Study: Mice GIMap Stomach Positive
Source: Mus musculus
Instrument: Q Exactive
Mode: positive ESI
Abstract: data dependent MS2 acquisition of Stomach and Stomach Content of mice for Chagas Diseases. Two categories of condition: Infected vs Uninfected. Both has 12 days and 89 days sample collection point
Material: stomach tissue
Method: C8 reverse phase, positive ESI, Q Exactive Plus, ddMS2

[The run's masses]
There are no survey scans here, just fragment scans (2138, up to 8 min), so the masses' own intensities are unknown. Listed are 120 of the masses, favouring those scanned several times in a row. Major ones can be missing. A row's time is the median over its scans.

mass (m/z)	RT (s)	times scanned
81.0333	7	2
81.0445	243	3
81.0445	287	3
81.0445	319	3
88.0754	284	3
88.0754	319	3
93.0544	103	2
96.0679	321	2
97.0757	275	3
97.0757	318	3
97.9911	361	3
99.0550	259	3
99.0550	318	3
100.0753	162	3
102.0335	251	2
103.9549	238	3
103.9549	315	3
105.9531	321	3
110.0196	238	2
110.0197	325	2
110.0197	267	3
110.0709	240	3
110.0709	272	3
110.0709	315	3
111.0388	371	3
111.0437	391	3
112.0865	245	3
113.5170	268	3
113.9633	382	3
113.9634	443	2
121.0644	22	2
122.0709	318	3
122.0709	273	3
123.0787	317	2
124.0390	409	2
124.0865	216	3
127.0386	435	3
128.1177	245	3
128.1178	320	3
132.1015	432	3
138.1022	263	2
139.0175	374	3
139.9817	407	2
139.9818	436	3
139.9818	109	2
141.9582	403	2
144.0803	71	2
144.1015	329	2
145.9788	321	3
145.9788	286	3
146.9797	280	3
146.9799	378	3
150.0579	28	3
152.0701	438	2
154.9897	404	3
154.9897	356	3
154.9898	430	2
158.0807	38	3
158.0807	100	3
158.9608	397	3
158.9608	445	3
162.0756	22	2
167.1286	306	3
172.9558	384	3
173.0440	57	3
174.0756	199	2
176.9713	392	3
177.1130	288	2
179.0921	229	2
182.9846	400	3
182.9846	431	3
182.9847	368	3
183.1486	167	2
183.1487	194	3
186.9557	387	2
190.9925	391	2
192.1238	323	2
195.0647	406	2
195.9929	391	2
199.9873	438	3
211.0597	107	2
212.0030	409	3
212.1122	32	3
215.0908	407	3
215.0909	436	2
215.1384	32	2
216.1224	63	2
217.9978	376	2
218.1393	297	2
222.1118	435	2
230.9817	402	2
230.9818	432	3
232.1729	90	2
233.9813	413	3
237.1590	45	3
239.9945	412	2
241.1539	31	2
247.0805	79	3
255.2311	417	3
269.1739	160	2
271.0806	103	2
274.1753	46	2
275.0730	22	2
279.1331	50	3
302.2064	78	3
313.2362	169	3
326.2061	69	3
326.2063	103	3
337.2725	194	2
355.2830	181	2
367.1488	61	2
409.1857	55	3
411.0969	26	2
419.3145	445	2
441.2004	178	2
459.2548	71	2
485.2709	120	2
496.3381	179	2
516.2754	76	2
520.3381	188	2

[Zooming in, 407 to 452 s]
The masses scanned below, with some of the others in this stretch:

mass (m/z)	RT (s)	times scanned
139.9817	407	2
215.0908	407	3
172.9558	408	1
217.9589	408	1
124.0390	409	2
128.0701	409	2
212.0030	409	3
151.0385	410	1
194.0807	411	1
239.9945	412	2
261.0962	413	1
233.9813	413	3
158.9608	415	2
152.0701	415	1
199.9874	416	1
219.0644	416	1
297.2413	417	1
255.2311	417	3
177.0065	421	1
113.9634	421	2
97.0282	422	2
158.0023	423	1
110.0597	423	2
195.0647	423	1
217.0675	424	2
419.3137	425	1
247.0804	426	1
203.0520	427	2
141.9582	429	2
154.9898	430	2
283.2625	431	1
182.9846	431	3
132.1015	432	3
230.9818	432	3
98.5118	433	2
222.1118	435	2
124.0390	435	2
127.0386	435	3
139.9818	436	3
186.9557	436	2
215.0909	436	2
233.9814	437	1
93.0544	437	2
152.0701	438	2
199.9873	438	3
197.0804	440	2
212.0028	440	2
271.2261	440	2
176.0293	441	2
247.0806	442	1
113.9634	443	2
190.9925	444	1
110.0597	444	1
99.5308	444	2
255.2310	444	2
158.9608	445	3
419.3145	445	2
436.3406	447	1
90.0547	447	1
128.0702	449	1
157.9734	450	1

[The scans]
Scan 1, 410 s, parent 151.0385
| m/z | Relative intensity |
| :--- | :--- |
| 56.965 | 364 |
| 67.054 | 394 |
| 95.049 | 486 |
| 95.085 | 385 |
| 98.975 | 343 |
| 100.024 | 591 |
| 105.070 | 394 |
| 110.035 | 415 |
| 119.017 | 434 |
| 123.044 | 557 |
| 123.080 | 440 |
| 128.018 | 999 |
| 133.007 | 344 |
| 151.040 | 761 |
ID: Best ion formula, uncertain: C8H7O3+.

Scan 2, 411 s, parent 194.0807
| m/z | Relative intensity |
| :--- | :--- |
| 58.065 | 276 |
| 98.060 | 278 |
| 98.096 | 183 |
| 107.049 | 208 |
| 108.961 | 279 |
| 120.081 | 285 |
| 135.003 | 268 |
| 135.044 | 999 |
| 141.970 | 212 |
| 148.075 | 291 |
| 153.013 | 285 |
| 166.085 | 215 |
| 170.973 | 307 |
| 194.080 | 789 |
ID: C10H12NO3+; most likely C10H11NO3 as [M+H]+. No structure assigned. Confidence 0.76.
Peak assignments: 194.080 = precursor; 166.085 = C9H12NO2+ loss of CO; 148.075 = C9H10NO+ loss of CH2O2; 135.044 = C8H7O2+ loss of C2H5NO; 120.081 = C8H10N+ loss of C2H2O3; 107.049 = C7H7O+ loss of C3H5NO2; 98.060 = C5H8NO+ loss of C5H4O2; 58.065 = C3H8N+
Possible structures for C10H11NO3 [M+H]+ (probability): 0.14 N-[(E)-2-(2,5-dihydroxyphenyl)ethenyl]acetamide, CC(=O)NC=Cc1cc(O)ccc1O; 0.14 N-[(E)-2-(2,5-dihydroxyphenyl)ethenyl]-N-methylformamide, CN(C=O)C=Cc1cc(O)ccc1O; 0.06 N-acetyldopamine quinone methide, CC(=O)NCC=C1C=CC(=O)C(O)=C1; 0.06 N-acetyl-alpha-phenylglycine, CC(=O)NC(C(=O)O)c1ccccc1; 0.60 something else

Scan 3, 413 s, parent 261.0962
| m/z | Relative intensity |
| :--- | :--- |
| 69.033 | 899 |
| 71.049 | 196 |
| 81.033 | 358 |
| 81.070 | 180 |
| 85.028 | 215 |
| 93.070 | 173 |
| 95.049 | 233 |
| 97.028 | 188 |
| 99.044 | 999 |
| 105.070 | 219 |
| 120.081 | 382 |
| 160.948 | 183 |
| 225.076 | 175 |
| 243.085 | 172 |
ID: Mass differences fit H2O to 243.085, 2 H2O to 225.076, C6H10O5 to 99.044, C6H12O6 to 81.033. Small ions: 99.044 C5H7O2+, 97.028 C5H5O2+, 95.049 C6H7O+, 93.070 C7H9+, 85.028 C4H5O2+, 81.070 C6H9+, 81.033 C5H5O+, 71.049 C4H7O+, 69.033 C4H5O+.

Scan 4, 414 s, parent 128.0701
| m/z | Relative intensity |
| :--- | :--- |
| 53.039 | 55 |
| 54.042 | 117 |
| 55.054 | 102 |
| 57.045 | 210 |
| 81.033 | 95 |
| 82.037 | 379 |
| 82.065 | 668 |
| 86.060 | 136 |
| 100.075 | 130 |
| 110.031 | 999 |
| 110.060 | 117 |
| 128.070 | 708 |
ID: Ion formula C6H10NO2+; adduct and structure open.

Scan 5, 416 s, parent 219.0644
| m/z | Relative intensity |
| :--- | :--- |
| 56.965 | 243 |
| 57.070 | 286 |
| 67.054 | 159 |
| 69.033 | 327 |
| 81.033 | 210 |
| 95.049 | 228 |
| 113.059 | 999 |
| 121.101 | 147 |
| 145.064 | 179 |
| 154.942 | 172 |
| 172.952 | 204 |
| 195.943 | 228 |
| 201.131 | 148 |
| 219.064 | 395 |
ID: Ion formula C12H11O4+; adduct and structure open.

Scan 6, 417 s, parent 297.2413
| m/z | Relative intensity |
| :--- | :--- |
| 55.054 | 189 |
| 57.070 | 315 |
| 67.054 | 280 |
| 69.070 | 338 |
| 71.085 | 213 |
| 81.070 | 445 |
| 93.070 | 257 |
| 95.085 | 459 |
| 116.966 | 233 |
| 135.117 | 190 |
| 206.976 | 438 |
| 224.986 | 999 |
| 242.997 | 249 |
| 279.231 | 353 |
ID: Ion formula C18H33O3+; adduct and structure open. This scan alone may not settle the call. Confidence 0.98.
Peak assignments: 279.231 = C18H31O2+ loss of H2O; 135.117 = C10H15+; 95.085 = C7H11+; 93.070 = C7H9+; 81.070 = C6H9+; 71.085 = C5H11+; 69.070 = C5H9+; 67.054 = C5H7+; 57.070 = C4H9+; 55.054 = C4H7+

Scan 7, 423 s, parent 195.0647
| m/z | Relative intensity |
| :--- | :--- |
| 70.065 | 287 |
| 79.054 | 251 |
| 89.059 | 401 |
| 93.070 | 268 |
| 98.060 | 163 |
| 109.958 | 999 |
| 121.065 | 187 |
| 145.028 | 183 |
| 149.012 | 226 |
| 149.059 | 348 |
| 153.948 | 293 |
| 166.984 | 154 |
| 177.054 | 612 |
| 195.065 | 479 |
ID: Mass differences fit H2O to 177.054, CH2O2 to 149.059, C2H2O3 to 121.065. Small ions: 121.065 C8H9O+, 93.070 C7H9+, 89.059 C4H9O2+, 79.054 C6H7+. Often a marker: 89.059 (polyethylene glycol unit); isomers are possible.

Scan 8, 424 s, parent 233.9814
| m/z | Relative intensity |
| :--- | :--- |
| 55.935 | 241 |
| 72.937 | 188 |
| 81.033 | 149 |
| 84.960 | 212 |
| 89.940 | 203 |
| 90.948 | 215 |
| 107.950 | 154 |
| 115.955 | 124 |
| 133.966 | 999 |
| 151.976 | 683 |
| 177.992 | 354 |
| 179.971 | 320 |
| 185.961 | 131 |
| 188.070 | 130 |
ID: Likely inorganic or metal-containing ion. Confidence 0.80.

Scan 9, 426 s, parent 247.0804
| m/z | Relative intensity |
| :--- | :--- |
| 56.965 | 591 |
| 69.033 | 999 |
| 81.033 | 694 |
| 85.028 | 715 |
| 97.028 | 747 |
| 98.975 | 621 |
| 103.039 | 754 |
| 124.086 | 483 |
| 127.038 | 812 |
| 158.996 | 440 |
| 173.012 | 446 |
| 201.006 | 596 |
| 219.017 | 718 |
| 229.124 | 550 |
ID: Formula candidates: C10H15O7+ 0.83. If right, neutral C10H14O7, [M+H]+. Assuming C10H15O7+: assigned product ions: 127.038 C6H7O3+, 103.039 C4H7O3+, 97.028 C5H5O2+, 85.028 C4H5O2+, 81.033 C5H5O+, 69.033 C4H5O+. Mass differences fit C6H10O5 to 85.028.

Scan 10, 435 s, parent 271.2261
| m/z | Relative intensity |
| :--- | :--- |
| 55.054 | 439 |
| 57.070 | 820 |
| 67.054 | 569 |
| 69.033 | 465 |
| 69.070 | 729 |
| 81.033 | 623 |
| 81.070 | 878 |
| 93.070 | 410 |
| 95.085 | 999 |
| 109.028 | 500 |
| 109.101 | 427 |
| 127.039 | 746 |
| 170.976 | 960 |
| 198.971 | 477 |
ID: Ion formula C16H31O3+; adduct and structure open. This scan alone may not settle the call. Confidence 0.96.
Peak assignments: 109.101 = C8H13+; 95.085 = C7H11+; 93.070 = C7H9+; 81.070 = C6H9+; 81.033 = C5H5O+; 69.070 = C5H9+; 69.033 = C4H5O+; 67.054 = C5H7+; 57.070 = C4H9+; 55.054 = C4H7+

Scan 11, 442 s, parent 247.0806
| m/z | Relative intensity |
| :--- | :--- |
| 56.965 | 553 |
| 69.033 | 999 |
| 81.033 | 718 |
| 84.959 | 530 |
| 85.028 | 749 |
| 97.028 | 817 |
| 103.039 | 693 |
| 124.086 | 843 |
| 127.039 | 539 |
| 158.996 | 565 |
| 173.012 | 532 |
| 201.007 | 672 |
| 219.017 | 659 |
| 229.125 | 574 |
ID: Best ion formula, uncertain: C10H15O7+. This scan alone may not settle the call. Confidence 0.88.
Peak assignments: 127.039 = C6H7O3+; 103.039 = C4H7O3+; 97.028 = C5H5O2+; 85.028 = C4H5O2+; 81.033 = C5H5O+; 69.033 = C4H5O+

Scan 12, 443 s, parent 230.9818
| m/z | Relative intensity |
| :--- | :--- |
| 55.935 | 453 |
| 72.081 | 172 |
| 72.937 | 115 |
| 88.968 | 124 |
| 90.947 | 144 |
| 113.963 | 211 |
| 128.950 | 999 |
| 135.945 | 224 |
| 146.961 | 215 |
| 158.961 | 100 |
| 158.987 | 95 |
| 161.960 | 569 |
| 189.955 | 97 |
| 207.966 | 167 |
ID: Likely inorganic or metal-containing ion. Confidence 0.80.

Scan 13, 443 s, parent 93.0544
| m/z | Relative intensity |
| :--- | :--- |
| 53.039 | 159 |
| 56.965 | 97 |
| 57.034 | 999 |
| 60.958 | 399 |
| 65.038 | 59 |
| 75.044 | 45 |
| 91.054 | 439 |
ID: Tentatively Glycerol, OCC(O)CO or a related isomer (C3H8O3, [M+H]+). Confidence 0.51. Class: Organooxygen compounds.
Peak assignments: 75.044 = C3H7O2+ loss of H2O; 57.034 = C3H5O+ loss of 2 H2O
Possible structures for C3H8O3 [M+H]+ (probability): 0.49 Glycerol, OCC(O)CO; 0.51 something else

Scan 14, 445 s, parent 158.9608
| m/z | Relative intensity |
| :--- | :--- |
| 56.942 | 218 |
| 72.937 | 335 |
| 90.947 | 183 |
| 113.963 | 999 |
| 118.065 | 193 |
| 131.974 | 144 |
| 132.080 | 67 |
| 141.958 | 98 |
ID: Likely inorganic or metal-containing ion. Confidence 0.80.

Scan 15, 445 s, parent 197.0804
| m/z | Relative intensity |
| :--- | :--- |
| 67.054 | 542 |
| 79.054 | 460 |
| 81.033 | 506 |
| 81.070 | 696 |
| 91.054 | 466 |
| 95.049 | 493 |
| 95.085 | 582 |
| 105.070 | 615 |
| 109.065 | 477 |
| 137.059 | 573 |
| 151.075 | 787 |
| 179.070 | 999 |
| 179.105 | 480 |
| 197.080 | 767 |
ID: Mass differences fit H2O to 179.070, CH2O2 to 151.075, C2H4O2 to 137.059. Small ions: 151.075 C9H11O2+, 109.065 C7H9O+, 105.070 C8H9+, 95.085 C7H11+, 95.049 C6H7O+, 91.054 C7H7+, 81.070 C6H9+, 81.033 C5H5O+, 79.054 C6H7+, 67.054 C5H7+. Often a marker: 91.054 (benzyl or tropylium); isomers are possible.

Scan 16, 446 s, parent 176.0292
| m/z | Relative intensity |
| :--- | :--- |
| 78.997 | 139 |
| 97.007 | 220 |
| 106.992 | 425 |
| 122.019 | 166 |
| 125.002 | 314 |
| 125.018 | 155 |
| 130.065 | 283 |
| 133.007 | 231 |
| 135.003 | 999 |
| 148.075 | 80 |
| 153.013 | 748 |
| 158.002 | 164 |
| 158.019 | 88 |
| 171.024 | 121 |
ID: Not annotated.

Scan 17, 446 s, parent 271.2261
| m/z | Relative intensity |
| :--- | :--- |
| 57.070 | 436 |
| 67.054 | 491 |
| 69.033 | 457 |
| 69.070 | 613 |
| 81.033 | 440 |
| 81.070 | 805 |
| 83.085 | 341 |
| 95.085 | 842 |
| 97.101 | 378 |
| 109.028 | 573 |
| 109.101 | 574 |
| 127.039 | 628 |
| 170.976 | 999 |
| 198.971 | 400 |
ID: Ion formula C16H31O3+; adduct and structure open. Confidence 0.99.
Peak assignments: 109.101 = C8H13+; 97.101 = C7H13+; 95.085 = C7H11+; 83.085 = C6H11+; 81.070 = C6H9+; 81.033 = C5H5O+; 69.070 = C5H9+; 69.033 = C4H5O+; 67.054 = C5H7+; 57.070 = C4H9+

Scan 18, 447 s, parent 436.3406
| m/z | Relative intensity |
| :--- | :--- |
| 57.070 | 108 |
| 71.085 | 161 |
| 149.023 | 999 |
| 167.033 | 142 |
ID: C26H46NO4+; most likely C26H42O4 as [M+NH4]+. No structure assigned. Confidence 0.93. Class: Benzene and substituted derivatives.
Peak assignments: 167.033 = C8H7O4+; 149.023 = C8H5O3+; 71.085 = C5H11+; 57.070 = C4H9+
Possible structures for C26H42O4 [M+NH4]+ (probability): 0.11 Dinonyl phthalate, CCCCCCCCCOC(=O)c1ccccc1C(=O)OCCCCCCCCC; 0.05 Octyl decyl phthalate, CCCCCCCCCCOC(=O)c1ccccc1C(=O)OCCCCCCCC; 0.04 1-O-heptyl 2-O-undecyl benzene-1,2-dicarboxylate, CCCCCCCCCCCOC(=O)c1ccccc1C(=O)OCCCCCCC; 0.03 bis(2-ethylheptyl) benzene-1,2-dicarboxylate, CCCCCC(CC)COC(=O)c1ccccc1C(=O)OCC(CC)CCCCC; 0.77 something else

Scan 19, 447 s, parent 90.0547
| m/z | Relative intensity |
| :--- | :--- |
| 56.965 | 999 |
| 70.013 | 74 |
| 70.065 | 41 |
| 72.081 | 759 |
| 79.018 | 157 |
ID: Ion formula C3H8NO2+; adduct and structure open. Some main peaks are unassigned, so the spectrum may be mixed.

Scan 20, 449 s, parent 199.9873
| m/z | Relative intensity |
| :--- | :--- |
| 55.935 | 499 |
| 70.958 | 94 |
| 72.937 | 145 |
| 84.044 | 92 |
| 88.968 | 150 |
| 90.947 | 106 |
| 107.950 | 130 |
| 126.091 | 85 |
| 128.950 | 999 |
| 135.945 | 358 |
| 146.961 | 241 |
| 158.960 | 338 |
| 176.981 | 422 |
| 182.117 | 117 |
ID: Likely iron adduct ion: FeC5H8N2O3+. Confidence 0.95.

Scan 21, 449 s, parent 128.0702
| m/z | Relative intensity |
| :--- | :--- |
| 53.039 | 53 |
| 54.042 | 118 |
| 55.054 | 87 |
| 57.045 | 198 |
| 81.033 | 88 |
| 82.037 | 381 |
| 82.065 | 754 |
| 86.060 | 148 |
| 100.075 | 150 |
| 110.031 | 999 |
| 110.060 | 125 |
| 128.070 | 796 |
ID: Ion formula C6H10NO2+; adduct and structure open.

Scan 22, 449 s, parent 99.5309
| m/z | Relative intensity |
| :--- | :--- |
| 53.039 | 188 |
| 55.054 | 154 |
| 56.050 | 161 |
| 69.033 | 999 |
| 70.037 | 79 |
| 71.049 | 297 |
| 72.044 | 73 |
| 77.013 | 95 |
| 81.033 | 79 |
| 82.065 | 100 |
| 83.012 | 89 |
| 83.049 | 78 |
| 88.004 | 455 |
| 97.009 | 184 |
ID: Not annotated.

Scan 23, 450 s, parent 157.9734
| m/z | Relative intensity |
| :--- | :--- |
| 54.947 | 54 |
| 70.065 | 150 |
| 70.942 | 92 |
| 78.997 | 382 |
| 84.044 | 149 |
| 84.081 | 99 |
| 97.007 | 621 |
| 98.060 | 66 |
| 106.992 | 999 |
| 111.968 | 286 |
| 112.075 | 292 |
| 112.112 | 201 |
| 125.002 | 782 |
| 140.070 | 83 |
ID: Mass differences fit CH2O2 to 111.968.

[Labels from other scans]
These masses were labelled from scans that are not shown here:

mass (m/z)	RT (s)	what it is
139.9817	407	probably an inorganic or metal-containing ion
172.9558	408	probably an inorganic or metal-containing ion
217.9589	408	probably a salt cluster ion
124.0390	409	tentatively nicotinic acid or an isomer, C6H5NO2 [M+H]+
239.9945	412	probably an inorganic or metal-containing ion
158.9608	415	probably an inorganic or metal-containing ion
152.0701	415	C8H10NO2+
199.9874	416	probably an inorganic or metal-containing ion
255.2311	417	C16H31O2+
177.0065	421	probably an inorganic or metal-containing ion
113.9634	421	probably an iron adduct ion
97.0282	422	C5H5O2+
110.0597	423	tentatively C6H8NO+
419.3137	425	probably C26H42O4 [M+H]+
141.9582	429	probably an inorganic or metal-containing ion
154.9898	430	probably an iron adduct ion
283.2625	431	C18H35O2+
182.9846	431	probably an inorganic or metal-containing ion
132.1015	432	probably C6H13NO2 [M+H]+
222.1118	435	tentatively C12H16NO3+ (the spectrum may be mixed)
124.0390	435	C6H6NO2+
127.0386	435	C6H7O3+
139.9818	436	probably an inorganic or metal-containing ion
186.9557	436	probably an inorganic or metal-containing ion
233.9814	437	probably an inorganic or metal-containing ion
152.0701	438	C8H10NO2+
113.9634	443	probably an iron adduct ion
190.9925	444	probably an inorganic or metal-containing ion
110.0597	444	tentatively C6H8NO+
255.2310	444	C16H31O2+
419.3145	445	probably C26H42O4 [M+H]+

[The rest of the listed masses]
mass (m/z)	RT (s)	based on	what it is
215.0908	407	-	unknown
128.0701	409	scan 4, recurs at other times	probably C6H10NO2+ (perhaps background, or a peak's tail)
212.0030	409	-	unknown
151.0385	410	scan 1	tentatively C8H7O3+
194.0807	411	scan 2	probably C10H11NO3 [M+H]+
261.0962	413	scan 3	unknown
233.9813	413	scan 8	probably an inorganic or metal-containing ion
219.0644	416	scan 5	probably C12H11O4+
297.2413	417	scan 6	probably C18H33O3+
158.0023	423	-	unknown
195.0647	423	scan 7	unknown
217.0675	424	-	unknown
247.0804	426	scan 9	unknown
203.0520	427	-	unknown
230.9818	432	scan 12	probably an inorganic or metal-containing ion
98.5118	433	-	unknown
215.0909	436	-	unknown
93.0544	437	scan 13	tentatively Glycerol or an isomer, C3H8O3 [M+H]+
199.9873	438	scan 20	probably an iron adduct ion
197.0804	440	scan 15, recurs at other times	unknown (perhaps background, or a peak's tail)
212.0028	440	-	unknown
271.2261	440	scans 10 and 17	probably C16H31O3+
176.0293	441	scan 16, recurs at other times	unknown (perhaps background, or a peak's tail)
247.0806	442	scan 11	tentatively C10H15O7+
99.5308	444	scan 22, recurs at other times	unknown (perhaps background, or a peak's tail)
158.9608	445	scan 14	probably an inorganic or metal-containing ion
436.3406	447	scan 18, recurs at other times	probably C26H42O4 [M+NH4]+ (perhaps background, or a peak's tail)
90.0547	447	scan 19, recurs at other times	probably C3H8NO2+ (the spectrum may be mixed) (perhaps background, or a peak's tail)
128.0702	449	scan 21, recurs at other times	probably C6H10NO2+ (perhaps background, or a peak's tail)
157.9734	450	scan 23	unknown